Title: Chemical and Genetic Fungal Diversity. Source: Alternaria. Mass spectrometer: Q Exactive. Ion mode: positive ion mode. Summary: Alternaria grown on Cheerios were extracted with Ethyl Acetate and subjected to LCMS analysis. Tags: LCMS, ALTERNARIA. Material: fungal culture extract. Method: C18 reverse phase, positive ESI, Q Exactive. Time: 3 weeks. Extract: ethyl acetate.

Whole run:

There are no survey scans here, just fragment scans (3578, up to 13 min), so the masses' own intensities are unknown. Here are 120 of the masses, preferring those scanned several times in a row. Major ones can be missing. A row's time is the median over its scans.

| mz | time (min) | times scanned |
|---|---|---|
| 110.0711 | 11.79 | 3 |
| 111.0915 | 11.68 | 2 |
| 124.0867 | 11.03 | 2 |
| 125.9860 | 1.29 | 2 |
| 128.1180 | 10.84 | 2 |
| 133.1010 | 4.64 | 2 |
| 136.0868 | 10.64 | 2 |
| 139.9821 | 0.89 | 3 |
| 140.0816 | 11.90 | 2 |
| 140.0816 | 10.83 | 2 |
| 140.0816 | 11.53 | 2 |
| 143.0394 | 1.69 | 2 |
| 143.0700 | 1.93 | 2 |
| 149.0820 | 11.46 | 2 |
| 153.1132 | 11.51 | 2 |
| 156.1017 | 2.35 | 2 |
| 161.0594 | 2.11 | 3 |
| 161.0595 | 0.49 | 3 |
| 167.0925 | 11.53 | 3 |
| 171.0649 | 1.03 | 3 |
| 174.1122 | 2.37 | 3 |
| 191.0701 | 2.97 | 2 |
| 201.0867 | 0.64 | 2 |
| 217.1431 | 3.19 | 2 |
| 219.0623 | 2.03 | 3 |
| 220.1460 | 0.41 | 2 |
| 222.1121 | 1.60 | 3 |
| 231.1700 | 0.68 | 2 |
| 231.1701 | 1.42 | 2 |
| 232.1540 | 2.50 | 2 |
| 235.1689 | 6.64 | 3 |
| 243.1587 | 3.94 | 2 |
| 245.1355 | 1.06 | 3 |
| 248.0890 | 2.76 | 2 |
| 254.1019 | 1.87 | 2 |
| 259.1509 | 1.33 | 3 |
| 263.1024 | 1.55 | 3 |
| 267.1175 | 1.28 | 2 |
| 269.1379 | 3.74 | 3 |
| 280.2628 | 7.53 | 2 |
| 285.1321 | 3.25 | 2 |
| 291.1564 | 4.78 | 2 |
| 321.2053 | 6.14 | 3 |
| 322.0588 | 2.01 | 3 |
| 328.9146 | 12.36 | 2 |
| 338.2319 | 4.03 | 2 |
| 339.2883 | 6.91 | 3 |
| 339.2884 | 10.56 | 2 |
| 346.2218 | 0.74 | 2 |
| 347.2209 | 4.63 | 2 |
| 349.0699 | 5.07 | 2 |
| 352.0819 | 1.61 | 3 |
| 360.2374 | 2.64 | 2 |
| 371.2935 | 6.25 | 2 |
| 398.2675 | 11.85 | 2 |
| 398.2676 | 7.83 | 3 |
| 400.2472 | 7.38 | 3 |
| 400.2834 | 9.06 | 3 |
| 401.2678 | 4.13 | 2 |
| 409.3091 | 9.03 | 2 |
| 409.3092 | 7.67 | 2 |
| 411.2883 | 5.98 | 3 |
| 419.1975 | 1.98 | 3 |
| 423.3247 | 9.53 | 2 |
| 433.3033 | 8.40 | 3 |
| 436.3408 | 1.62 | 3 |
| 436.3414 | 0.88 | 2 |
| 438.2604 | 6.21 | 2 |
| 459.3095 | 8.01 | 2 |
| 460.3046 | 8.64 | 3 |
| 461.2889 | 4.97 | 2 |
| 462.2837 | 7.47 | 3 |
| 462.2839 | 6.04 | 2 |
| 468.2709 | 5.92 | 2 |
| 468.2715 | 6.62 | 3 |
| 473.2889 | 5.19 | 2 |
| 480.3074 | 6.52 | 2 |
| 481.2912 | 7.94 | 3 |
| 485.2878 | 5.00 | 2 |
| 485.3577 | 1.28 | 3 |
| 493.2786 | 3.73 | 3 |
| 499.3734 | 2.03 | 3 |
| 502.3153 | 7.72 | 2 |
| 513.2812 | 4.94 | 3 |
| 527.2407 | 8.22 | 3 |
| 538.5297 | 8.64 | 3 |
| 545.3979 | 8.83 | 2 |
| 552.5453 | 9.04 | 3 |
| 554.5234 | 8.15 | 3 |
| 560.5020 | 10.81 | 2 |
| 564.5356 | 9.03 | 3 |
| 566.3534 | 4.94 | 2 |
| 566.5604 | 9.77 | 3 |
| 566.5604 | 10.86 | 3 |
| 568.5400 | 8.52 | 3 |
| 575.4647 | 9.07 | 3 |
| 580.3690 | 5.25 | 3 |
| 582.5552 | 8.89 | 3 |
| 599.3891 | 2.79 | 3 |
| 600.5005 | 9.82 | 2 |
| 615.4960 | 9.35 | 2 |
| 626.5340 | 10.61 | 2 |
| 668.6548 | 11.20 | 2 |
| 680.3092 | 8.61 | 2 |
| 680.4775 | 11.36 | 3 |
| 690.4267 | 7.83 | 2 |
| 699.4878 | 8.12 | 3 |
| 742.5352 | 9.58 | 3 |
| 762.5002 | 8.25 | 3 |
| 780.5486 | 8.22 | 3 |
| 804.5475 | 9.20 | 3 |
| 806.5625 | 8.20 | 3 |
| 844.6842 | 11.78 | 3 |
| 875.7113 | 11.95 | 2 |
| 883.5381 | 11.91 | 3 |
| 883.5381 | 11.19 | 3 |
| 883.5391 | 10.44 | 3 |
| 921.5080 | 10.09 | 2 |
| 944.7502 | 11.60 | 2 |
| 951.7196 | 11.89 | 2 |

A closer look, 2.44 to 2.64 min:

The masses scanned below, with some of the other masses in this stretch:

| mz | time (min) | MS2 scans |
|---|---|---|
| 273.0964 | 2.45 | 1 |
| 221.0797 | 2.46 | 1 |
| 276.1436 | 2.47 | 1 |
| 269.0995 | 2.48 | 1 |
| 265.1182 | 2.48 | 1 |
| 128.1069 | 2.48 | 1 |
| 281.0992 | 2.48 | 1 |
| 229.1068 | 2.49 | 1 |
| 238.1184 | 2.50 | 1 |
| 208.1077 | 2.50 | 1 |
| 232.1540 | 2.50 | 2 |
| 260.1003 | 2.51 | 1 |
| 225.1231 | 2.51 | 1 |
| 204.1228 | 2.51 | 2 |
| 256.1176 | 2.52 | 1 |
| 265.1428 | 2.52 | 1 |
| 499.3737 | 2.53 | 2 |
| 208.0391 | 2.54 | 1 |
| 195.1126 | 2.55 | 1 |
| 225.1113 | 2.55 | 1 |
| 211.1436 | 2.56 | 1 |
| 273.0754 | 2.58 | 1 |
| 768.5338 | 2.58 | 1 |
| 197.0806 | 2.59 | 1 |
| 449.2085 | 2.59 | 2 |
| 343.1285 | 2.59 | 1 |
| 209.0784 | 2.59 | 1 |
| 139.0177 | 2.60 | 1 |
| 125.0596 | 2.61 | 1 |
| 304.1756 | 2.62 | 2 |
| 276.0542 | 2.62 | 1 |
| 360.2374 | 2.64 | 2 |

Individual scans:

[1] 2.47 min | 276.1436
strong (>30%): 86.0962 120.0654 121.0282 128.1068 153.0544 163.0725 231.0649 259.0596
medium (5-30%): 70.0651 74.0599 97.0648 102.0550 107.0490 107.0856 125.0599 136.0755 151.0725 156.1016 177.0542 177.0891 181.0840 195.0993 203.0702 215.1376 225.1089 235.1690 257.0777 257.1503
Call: Ion formula C12H22NO6+; adduct and structure open. This scan alone may not settle the call.
Assigned peaks: 177.0542 = C10H9O3+; 156.1016 = C8H14NO2+ (C4H8O4 lost); 125.0599 = C7H9O2+ (C5H13NO4 lost); 121.0282 = C7H5O2+; 107.0856 = C8H11+ (C4H11NO6 lost); 107.0490 = C7H7O+; 97.0648 = C6H9O+ (C6H13NO5 lost)

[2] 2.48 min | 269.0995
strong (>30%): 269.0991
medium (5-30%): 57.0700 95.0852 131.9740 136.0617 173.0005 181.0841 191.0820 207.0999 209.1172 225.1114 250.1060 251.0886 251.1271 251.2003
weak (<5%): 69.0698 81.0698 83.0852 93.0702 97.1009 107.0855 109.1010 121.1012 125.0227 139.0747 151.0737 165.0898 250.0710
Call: Ion formula probably C11H18NaO6+. This ion alone may not settle the call.

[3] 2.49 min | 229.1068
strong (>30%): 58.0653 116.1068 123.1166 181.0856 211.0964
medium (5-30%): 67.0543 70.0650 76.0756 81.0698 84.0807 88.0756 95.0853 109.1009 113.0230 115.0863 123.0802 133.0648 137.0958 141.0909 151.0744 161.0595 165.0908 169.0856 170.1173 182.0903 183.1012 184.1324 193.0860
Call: Precursor loses H2O to 211.0964, CH2O2 to 183.1012, C2H4O2 to 169.0856, CH2O2 + H2O to 165.0908. Low-mass fragments fit 165.0908 C10H13O2+, 141.0909 C8H13O2+, 137.0958 C9H13O+, 123.1166 C9H15+, 123.0802 C8H11O+, 113.0230 C5H5O3+, 109.1009 C8H13+, 95.0853 C7H11+, 88.0756 C4H10NO+, 84.0807 C5H10N+, 81.0698 C6H9+, 76.0756 C3H10NO+, 70.0650 C4H8N+, 67.0543 C5H7+, 58.0653 C3H8N+.

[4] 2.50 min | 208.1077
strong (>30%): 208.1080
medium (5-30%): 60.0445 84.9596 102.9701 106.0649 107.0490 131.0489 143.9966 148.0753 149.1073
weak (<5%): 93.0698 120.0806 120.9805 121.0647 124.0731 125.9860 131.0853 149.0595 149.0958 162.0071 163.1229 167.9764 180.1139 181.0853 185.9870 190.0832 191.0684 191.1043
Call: Ion formula probably C10H14N3O2+. This spectrum alone may not be enough to confirm it.

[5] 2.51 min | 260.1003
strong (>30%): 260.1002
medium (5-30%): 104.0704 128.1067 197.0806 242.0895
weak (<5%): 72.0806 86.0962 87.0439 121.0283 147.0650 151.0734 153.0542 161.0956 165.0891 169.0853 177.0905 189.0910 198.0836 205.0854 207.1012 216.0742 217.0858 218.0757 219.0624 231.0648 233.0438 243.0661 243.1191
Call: Ion formula probably C11H15N3NaO3+. This ion alone may not settle the call.
Assigned peaks: 260.1002 = C11H15N3NaO3+ precursor; 242.0895 = C11H13N3NaO2+ (H2O lost); 216.0742 = C9H11N3NaO2+ (C2H4O lost); 169.0853 = C9H13O3+ (C2H2N3Na lost); 153.0542 = C8H9O3+ (C3H6N3Na lost); 151.0734 = C7H12NaO2+ (C4H3N3O lost); 128.1067 = C7H14NO+ (C4HN2NaO2 lost); 121.0283 = C7H5O2+ (C4H10N3NaO lost); 104.0704 = C4H10NO2+ (C7H5N2NaO lost); 87.0439 = C4H7O2+ (C7H8N3NaO lost); 86.0962 = C5H12N+ (C6H3N2NaO3 lost); 72.0806 = C4H10N+ (C7H5N2NaO3 lost)

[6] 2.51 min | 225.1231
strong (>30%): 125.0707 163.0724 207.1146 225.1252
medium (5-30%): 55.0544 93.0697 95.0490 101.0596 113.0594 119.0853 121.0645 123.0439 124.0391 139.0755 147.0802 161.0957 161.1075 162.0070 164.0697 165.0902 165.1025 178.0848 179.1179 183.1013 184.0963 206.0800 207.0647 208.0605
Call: Precursor loses CH2O2 to 179.1179. Low-mass fragments fit 165.1025 C9H13N2O+, 161.1075 C10H13N2+, 139.0755 C8H11O2+, 125.0707 C6H9N2O+, 124.0391 C6H6NO2+, 123.0439 C7H7O2+, 121.0645 C8H9O+, 119.0853 C9H11+, 113.0594 C6H9O2+, 101.0596 C5H9O2+, 95.0490 C6H7O+, 93.0697 C7H9+, 55.0544 C4H7+.

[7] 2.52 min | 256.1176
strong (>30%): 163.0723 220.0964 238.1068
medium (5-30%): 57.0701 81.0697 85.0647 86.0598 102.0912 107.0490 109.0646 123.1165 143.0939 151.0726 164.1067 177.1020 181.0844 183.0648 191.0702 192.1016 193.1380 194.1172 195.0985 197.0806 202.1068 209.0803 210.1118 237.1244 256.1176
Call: C12H18NO5+; most likely C12H17NO5 as [M+H]+. No structure assigned.
Assigned peaks: 256.1176 = C12H18NO5+ precursor; 238.1068 = C12H16NO4+ (H2O lost); 220.0964 = C12H14NO3+ (2 H2O lost); 210.1118 = C11H16NO3+ (CH2O2 lost); 209.0803 = C11H13O4+ (CH5NO lost); 202.1068 = C9H16NO4+ (C3H2O lost); 197.0806 = C10H13O4+ (C2H5NO lost); 194.1172 = C11H16NO2+ (CH2O3 lost); 192.1016 = C11H14NO2+ (CH2O2 + H2O lost); 191.0702 = C11H11O3+; 183.0648 = C9H11O4+ (C3H7NO lost); 164.1067 = C10H14NO+ (C2H4O4 lost); 123.1165 = C9H15+ (C3H3NO5 lost); 109.0646 = C7H9O+ (C5H9NO4 lost); 107.0490 = C7H7O+ (C5H11NO4 lost); 102.0912 = C5H12NO+ (C7H6O4 lost); 86.0598 = C4H8NO+ (C8H10O4 lost); 85.0647 = C5H9O+ (C7H9NO4 lost); 81.0697 = C6H9+ (C6H9NO5 lost); 57.0701 = C4H9+ (C8H9NO5 lost)

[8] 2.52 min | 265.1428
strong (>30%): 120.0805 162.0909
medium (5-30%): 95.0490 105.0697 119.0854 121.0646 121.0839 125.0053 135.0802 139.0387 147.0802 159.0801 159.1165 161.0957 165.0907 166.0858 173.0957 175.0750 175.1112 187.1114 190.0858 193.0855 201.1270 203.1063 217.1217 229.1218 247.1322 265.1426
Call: Precursor loses H2O to 247.1322. Low-mass fragments fit 159.1165 C12H15+, 139.0387 C7H7O3+, 135.0802 C9H11O+, 121.0646 C8H9O+, 120.0805 C8H10N+, 119.0854 C9H11+, 105.0697 C8H9+, 95.0490 C6H7O+. Possible markers: 120.0805 (phenylalanine immonium).

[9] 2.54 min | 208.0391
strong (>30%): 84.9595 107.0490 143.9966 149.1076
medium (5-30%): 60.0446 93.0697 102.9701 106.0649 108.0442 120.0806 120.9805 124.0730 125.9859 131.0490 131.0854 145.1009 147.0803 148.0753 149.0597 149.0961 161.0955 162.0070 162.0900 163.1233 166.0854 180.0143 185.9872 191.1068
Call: Probably not a sample metabolite as such: calcium adduct ion, CaC7H10N3O2+. This scan alone may not settle the call.

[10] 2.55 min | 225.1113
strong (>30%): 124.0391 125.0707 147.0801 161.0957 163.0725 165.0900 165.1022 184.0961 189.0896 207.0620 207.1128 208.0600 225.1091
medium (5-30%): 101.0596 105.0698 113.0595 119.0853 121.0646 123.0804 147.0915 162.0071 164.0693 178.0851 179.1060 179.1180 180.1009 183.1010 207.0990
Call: Ion formula C12H17O4+; adduct and structure open. This scan alone may not settle the call.

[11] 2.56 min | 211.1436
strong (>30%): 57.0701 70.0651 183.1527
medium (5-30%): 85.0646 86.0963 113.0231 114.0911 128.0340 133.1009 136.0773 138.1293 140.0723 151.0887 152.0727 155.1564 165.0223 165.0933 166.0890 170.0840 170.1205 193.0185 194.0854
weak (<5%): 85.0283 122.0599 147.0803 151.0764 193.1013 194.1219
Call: Low-mass fragments fit 133.1009 C10H13+, 114.0911 C6H12NO+, 86.0963 C5H12N+, 85.0646 C5H9O+, 70.0651 C4H8N+, 57.0701 C4H9+. Possible markers: 86.0963 (leucine or isoleucine immonium), 70.0651 (proline immonium).

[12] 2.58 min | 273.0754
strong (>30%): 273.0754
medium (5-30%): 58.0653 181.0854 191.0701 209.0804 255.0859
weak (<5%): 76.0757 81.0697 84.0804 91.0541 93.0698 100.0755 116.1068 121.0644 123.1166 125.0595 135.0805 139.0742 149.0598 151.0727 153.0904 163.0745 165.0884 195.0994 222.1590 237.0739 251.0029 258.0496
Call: C15H13O5+; most likely C15H12O5 as [M+H]+. No structure assigned.

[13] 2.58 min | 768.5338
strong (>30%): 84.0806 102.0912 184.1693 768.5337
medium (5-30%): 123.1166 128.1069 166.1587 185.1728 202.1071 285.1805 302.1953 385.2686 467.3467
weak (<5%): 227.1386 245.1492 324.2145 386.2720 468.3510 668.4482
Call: Low-mass fragments fit 166.1587 C11H20N+, 128.1069 C7H14NO+, 123.1166 C9H15+, 102.0912 C5H12NO+, 84.0806 C5H10N+. Possible markers: 84.0806 (lysine or pipecolate immonium).

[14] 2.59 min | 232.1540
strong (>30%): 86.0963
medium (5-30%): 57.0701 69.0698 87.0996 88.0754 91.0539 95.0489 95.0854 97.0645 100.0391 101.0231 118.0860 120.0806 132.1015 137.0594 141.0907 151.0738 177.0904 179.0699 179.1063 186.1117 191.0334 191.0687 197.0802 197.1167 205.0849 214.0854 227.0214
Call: Ion formula probably C11H22NO4+. Class: Carboxylic acids and derivatives.
Assigned peaks: 197.1167 = C11H17O3+ (H2O + NH3 lost); 186.1117 = C9H16NO3+ (C2H6O lost); 179.1063 = C11H15O2+ (2 H2O + NH3 lost); 141.0907 = C8H13O2+ (C3H9NO2 lost); 137.0594 = C8H9O2+; 132.1015 = C6H14NO2+ (C5H8O2 lost); 120.0806 = C8H10N+; 118.0860 = C5H12NO2+ (C6H10O2 lost); 101.0231 = C4H5O3+ (C7H17NO lost); 100.0391 = C4H6NO2+ (C7H16O2 lost); 97.0645 = C6H9O+ (C5H13NO3 lost); 95.0854 = C7H11+ (C4H11NO4 lost); 95.0489 = C6H7O+; 91.0539 = C7H7+; 88.0754 = C4H10NO+ (C7H12O3 lost); 86.0963 = C5H12N+ (C6H10O4 lost); 69.0698 = C5H9+ (C6H13NO4 lost); 57.0701 = C4H9+ (C7H13NO4 lost)

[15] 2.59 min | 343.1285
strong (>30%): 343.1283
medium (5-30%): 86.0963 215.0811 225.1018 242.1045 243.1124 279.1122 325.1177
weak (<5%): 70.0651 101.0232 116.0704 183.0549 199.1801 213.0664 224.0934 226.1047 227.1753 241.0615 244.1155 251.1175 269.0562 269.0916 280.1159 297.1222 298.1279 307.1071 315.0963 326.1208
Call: C18H19N2O5+; most likely C18H18N2O5 as [M+H]+. No structure assigned.
Assigned peaks: 343.1283 = C18H19N2O5+ precursor; 325.1177 = C18H17N2O4+ (H2O lost); 315.0963 = C16H15N2O5+ (C2H4 lost); 307.1071 = C18H15N2O3+ (2 H2O lost); 297.1222 = C17H17N2O3+ (CH2O2 lost); 279.1122 = C17H15N2O2+ (CH2O2 + H2O lost); 269.0562 = C14H9N2O4+ (C4H10O lost); 251.1175 = C16H15N2O+ (C2H4O4 lost); 243.1124 = C14H15N2O2+ (C4H4O3 lost); 242.1045 = C14H14N2O2+•; 225.1018 = C14H13N2O+ (C4H6O4 lost); 215.0811 = C12H11N2O2+ (C6H8O3 lost); 213.0664 = C12H9N2O2+ (C6H10O3 lost); 116.0704 = C5H10NO2+; 101.0232 = C4H5O3+; 86.0963 = C5H12N+; 70.0651 = C4H8N+

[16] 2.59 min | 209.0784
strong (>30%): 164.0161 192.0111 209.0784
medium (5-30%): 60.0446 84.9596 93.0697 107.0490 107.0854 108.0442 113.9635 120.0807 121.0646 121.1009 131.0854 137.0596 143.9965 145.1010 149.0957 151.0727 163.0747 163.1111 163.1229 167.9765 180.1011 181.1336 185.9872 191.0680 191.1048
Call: Precursor loses H2O to 191.0680. Low-mass fragments fit 149.0957 C10H13O+, 137.0596 C8H9O2+, 107.0854 C8H11+, 93.0697 C7H9+, 60.0446 C2H6NO+.

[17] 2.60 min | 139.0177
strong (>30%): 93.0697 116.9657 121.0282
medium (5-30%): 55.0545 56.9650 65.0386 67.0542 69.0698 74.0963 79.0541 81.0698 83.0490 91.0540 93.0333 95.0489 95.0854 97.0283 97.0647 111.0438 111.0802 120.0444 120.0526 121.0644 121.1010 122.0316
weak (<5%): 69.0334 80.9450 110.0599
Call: Low-mass fragments fit 65.0386 C5H5+, 55.0545 C4H7+.

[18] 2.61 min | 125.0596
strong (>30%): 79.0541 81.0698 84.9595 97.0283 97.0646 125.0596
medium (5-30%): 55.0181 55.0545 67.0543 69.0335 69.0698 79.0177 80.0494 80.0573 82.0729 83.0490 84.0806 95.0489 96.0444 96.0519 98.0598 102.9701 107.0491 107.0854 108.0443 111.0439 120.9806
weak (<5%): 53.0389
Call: C7H9O2+; most likely C7H8O2 as [M+H]+. No structure assigned.
Assigned peaks: 125.0596 = C7H9O2+ precursor; 111.0439 = C6H7O2+ (CH2 lost); 107.0491 = C7H7O+ (H2O lost); 97.0646 = C6H9O+ (CO lost); 97.0283 = C5H5O2+ (C2H4 lost); 95.0489 = C6H7O+ (CH2O lost); 83.0490 = C5H7O+ (C2H2O lost); 81.0698 = C6H9+ (CO2 lost); 79.0541 = C6H7+ (CH2O2 lost); 79.0177 = C5H3O+ (C2H6O lost); 69.0698 = C5H9+ (C2O2 lost); 69.0335 = C4H5O+ (C3H4O lost); 67.0543 = C5H7+ (C2H2O2 lost); 55.0545 = C4H7+ (C3H2O2 lost); 55.0181 = C3H3O+ (C4H6O lost); 53.0389 = C4H5+ (C3H4O2 lost)

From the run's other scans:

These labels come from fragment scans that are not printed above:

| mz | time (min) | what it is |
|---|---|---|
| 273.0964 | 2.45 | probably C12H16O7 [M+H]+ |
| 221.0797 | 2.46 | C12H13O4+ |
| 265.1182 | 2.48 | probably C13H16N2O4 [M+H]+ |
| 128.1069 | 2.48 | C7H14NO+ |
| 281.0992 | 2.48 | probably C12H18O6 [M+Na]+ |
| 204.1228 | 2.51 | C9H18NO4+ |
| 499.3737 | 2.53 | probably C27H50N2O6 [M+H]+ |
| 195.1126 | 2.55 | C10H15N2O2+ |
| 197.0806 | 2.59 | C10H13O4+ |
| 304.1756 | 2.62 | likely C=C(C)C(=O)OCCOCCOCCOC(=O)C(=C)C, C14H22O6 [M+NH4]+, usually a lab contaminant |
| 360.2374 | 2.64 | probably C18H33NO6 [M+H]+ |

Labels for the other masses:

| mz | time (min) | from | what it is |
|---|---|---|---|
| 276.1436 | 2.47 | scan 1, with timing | probably [M+NH4]+ of the molecule that gives 281.0992 (C12H18O6) |
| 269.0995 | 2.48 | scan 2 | tentatively C11H18NaO6+ |
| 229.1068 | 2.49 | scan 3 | unknown |
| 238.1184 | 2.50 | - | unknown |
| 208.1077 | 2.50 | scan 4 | tentatively C10H14N3O2+ |
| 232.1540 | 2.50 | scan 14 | tentatively C11H22NO4+ |
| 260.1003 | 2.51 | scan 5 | tentatively C11H15N3NaO3+ |
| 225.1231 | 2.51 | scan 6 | unknown |
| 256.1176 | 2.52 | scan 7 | probably C12H17NO5 [M+H]+ |
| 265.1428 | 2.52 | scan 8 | unknown |
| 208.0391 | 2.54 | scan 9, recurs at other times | probably a calcium adduct ion (perhaps background, or a peak's tail) |
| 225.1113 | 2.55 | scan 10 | probably C12H17O4+ |
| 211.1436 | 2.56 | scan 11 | unknown |
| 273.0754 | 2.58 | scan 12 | probably C15H12O5 [M+H]+ |
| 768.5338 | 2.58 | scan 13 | unknown |
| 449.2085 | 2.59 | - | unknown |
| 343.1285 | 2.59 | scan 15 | probably C18H18N2O5 [M+H]+ |
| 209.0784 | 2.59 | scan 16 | unknown |
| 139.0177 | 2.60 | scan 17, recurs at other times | unknown (perhaps background, or a peak's tail) |
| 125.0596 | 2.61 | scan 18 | probably C7H8O2 [M+H]+ |
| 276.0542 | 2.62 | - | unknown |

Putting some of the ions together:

- At 2.48 min, 2 masses probably come from one molecule, C12H18O6: 281.0992 [M+Na]+ and 276.1436 [M+NH4]+.